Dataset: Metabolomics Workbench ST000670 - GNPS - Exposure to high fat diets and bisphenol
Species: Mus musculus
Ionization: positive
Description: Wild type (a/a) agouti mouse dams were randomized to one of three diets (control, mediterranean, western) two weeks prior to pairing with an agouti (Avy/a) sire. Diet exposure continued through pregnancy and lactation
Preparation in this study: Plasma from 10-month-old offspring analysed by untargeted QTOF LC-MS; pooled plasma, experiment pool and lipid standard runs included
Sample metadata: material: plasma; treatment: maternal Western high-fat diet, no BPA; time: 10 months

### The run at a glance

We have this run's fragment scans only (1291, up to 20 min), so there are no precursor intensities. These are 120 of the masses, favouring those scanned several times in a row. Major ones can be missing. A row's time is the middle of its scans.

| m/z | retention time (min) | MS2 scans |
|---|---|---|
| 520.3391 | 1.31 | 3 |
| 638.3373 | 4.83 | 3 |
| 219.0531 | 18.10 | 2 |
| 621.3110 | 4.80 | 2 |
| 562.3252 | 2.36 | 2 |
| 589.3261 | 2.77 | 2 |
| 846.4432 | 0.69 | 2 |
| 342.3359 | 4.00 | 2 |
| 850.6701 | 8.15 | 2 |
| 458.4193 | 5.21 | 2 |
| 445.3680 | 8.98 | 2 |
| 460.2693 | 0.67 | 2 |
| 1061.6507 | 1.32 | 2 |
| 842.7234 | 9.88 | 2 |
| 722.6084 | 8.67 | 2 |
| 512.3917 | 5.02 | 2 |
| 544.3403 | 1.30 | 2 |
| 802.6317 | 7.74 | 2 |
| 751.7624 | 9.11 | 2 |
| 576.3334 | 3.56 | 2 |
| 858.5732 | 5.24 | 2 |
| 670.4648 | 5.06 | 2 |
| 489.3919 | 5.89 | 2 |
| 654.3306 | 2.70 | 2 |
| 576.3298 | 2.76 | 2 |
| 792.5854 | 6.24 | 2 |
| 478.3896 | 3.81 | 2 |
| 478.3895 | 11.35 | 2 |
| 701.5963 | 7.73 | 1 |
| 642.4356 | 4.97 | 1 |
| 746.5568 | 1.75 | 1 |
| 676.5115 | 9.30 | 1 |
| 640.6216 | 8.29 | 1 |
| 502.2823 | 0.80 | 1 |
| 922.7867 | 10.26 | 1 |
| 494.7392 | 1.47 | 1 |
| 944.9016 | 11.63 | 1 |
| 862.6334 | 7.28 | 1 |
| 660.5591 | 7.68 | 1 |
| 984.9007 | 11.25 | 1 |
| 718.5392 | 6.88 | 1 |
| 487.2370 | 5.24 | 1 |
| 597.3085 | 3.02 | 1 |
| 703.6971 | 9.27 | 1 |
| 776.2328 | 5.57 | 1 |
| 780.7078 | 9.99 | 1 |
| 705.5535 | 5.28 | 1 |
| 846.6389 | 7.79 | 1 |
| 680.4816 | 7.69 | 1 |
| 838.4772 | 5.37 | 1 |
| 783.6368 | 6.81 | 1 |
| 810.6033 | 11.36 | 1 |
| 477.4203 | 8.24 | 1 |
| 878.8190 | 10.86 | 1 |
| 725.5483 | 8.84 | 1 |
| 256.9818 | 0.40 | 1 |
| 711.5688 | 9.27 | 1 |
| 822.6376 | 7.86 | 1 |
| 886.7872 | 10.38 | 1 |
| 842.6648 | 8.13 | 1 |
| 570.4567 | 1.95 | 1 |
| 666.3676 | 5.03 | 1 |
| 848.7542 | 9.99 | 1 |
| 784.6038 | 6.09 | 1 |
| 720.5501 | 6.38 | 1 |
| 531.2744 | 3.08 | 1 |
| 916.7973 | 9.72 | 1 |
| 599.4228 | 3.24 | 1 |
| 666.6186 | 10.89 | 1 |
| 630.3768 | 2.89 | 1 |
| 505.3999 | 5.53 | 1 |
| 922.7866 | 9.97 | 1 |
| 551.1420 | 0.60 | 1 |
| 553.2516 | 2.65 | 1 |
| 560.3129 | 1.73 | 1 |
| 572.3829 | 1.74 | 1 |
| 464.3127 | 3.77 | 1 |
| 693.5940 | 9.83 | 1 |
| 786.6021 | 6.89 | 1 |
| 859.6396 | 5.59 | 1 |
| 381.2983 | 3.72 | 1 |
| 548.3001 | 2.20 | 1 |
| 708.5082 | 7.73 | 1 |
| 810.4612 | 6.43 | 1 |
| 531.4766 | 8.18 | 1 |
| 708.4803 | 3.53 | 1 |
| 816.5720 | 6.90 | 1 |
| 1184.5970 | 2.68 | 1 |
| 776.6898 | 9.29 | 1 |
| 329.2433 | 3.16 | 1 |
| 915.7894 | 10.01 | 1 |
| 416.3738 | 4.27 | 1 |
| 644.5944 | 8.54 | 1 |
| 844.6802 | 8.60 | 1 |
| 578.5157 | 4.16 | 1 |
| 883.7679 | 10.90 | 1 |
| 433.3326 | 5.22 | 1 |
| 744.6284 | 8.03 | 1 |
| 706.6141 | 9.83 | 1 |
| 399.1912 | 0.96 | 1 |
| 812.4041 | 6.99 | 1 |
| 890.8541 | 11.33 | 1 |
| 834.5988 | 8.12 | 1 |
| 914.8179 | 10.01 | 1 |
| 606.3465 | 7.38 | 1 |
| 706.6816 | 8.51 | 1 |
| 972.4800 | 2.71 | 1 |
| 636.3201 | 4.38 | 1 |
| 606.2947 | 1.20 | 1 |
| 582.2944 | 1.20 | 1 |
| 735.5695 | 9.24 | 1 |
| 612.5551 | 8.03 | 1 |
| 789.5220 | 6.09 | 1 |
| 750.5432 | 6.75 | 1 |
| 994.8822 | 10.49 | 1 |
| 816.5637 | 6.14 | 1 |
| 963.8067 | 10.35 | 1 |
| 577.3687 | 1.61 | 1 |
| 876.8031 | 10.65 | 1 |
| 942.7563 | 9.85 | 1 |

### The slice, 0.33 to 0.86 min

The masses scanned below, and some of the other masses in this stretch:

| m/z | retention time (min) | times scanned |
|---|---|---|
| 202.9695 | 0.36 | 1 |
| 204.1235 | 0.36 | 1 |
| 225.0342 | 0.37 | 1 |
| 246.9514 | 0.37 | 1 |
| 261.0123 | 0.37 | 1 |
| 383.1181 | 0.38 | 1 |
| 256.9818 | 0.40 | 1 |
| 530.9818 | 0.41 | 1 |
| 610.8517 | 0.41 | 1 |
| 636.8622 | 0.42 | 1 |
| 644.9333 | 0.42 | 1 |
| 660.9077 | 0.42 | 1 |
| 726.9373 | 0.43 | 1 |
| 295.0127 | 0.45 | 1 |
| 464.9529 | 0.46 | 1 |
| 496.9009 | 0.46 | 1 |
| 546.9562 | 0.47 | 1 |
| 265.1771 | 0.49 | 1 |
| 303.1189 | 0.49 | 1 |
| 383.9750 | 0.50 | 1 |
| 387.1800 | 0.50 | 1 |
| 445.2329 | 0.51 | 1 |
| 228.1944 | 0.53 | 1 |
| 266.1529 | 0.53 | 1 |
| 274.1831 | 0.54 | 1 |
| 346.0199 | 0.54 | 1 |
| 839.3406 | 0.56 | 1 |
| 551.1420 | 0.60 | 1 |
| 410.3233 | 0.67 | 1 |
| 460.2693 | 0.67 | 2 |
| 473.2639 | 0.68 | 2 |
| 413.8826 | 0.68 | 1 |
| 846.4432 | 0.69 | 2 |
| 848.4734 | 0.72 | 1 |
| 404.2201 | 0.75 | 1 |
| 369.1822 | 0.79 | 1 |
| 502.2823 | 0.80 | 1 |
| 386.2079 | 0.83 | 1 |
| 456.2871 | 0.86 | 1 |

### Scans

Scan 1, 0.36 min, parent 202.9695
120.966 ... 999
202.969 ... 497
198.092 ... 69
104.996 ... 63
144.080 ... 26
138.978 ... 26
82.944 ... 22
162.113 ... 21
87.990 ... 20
Probably not a sample metabolite as such: salt cluster ion, C4H6O4Na2K+. Estimated probability 0.97.

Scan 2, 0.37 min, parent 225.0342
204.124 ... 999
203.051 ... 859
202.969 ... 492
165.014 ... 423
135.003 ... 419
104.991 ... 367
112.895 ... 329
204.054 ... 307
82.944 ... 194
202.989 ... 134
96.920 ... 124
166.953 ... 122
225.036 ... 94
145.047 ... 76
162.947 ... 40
Reads as inorganic or metal-containing ion. This scan alone may not settle the call. Estimated probability 0.78.

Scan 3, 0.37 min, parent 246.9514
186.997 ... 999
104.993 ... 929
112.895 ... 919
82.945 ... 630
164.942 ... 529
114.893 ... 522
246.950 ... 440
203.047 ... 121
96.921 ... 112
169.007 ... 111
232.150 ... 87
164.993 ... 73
Reads as inorganic or metal-containing ion. Estimated probability 0.80.

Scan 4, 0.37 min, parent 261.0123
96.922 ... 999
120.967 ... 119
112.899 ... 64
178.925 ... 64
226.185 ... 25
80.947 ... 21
Reads as inorganic or metal-containing ion. Estimated probability 0.80.

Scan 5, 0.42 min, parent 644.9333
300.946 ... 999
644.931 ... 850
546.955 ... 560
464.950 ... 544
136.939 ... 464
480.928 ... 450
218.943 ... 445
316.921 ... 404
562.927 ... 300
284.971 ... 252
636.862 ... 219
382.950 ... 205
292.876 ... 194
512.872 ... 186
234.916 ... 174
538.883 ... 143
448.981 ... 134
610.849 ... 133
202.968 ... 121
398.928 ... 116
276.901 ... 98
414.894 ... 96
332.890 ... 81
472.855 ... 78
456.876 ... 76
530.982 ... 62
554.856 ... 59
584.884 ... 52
Reads as inorganic or metal-containing ion. Estimated probability 0.80.

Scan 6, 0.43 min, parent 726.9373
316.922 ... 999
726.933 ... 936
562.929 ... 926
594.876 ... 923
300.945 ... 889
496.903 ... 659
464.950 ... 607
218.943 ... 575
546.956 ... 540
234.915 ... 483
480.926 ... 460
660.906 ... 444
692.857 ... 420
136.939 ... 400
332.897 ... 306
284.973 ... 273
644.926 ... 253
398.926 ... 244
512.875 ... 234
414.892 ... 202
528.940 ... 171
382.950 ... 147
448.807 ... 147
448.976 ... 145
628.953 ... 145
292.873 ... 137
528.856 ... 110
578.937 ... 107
Probably not a sample metabolite as such: salt cluster ion, C14H24O18PNa6K2+. Estimated probability 0.54.

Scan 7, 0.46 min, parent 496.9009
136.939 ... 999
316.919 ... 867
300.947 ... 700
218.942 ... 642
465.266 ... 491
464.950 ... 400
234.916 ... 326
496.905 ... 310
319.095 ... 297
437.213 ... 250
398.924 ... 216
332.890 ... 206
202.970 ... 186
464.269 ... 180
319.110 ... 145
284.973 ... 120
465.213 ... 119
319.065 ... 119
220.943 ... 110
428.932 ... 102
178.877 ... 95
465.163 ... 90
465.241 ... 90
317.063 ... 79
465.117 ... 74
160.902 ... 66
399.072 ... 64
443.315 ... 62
Reads as inorganic or metal-containing ion. Estimated probability 0.80.

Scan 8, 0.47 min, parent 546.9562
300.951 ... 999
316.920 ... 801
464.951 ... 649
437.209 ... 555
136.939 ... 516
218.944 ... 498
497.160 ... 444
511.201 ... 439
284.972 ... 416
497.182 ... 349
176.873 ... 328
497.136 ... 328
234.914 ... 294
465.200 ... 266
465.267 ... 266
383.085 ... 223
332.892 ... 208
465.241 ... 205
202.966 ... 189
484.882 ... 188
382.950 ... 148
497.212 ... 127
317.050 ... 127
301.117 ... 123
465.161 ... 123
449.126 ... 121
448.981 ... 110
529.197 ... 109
Reads as inorganic or metal-containing ion. This scan alone may not settle the call. Estimated probability 0.72.

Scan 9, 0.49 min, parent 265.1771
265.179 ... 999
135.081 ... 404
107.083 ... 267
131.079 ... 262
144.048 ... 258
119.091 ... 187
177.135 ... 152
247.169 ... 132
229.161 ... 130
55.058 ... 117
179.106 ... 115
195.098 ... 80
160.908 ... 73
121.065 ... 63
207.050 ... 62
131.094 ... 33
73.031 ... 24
Formula: undetermined. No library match.

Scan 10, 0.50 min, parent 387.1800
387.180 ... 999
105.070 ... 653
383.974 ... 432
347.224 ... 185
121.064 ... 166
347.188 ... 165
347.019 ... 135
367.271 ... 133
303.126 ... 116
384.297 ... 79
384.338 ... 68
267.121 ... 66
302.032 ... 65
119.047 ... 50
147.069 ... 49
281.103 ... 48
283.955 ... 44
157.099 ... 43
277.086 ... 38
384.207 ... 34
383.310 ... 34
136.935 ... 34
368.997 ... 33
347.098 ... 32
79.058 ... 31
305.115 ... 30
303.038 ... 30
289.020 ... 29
C22H27O6+; most likely C22H26O6 as [M+H]+. No structure assigned.

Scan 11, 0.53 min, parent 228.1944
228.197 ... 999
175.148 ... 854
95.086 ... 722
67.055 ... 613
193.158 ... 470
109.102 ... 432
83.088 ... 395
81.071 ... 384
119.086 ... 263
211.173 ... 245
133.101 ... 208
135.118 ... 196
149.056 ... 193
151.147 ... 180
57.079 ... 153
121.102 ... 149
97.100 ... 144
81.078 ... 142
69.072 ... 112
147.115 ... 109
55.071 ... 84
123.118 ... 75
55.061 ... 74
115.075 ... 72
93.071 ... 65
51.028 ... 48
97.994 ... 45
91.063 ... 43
Ion formula C13H26NO2+; adduct and structure open.

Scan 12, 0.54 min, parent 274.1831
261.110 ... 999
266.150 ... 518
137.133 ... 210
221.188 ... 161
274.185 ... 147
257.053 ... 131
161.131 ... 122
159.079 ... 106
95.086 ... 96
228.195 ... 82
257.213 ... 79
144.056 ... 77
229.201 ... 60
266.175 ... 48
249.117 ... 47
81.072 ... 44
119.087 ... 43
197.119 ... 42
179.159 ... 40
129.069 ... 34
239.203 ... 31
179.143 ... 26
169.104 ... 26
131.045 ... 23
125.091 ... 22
Small ions: 137.133 C10H17+, 95.086 C7H11+. Formula: undetermined. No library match.

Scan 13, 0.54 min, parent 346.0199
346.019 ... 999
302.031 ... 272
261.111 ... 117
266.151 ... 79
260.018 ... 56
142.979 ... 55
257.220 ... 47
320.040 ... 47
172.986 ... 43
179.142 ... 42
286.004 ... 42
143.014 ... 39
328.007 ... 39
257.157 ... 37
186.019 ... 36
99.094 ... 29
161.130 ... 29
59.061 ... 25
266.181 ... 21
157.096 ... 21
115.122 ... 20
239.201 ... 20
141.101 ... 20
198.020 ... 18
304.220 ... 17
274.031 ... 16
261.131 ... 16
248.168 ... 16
Neutral losses: CO2 to 302.031, C3H2O3 to 260.018. Small ions: 115.122 C6H15N2+. Formula: undetermined. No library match.

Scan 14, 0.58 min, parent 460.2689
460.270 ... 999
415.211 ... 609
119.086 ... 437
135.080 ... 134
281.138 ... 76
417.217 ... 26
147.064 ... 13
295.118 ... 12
Ion formula probably C26H38NO6+. Estimated probability 0.59.
Fragment ions: 460.270: C26H38NO6+ precursor | 415.211: C24H31O6+ | 281.138: C15H21O5+ | 135.080: C9H11O+ | 119.086: C9H11+

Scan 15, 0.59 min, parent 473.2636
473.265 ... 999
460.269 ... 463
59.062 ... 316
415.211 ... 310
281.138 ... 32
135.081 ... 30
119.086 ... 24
Small ions: 135.081 C9H11O+, 119.086 C9H11+. Formula: undetermined. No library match.

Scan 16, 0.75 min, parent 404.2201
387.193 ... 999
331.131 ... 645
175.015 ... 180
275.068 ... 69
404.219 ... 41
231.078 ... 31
Reads as metal adduct ion. Estimated probability 0.57.

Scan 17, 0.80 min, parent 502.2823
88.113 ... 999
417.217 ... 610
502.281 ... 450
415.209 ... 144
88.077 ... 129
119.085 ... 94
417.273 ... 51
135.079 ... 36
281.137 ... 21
Small ions: 119.085 C9H11+, 88.113 C5H14N+, 88.077 C4H10NO+. Formula: undetermined. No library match.

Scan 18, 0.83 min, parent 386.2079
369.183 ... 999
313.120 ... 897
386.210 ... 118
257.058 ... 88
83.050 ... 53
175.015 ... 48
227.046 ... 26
Ion formula probably C19H33NO5P+. Estimated probability 0.57.
Fragment ions: 386.210: C19H33NO5P+ precursor | 369.183: C19H30O5P+ | 313.120: C15H22O5P+ | 257.058: C11H14O5P+ | 175.015: C6H8O4P+

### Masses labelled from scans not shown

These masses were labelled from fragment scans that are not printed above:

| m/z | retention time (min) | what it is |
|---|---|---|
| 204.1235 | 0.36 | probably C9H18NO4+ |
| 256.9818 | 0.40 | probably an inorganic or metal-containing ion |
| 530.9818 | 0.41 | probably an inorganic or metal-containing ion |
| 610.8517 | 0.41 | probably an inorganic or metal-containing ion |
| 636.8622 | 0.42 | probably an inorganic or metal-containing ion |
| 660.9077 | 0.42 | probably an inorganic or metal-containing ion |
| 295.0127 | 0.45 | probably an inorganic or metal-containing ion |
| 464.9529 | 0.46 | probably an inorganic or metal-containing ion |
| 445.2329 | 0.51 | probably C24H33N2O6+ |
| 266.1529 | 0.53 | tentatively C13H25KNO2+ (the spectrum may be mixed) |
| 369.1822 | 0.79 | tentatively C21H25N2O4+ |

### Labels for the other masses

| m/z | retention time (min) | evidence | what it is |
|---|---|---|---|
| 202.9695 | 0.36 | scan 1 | probably a salt cluster ion |
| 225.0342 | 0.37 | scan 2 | probably an inorganic or metal-containing ion |
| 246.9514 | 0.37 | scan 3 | probably an inorganic or metal-containing ion |
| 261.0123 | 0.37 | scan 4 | probably an inorganic or metal-containing ion |
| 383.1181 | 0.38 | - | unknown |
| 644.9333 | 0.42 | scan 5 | probably an inorganic or metal-containing ion |
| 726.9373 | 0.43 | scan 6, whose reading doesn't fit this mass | unknown |
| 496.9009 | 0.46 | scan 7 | probably an inorganic or metal-containing ion |
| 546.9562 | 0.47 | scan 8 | probably an inorganic or metal-containing ion |
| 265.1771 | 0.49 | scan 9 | unknown |
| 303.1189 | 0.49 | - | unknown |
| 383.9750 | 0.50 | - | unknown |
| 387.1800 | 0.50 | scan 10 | probably C22H26O6 [M+H]+ |
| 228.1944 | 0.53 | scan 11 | probably C13H26NO2+ |
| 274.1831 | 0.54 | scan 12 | unknown |
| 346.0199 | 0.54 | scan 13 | unknown |
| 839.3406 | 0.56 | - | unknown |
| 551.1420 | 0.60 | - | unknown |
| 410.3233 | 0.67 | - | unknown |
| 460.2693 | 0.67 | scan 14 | tentatively C26H38NO6+ |
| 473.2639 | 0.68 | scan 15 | unknown |
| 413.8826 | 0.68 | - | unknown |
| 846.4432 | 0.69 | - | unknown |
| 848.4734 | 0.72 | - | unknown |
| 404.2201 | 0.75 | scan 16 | probably a metal adduct ion |
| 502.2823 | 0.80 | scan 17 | unknown |
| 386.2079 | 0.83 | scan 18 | tentatively C19H33NO5P+ |
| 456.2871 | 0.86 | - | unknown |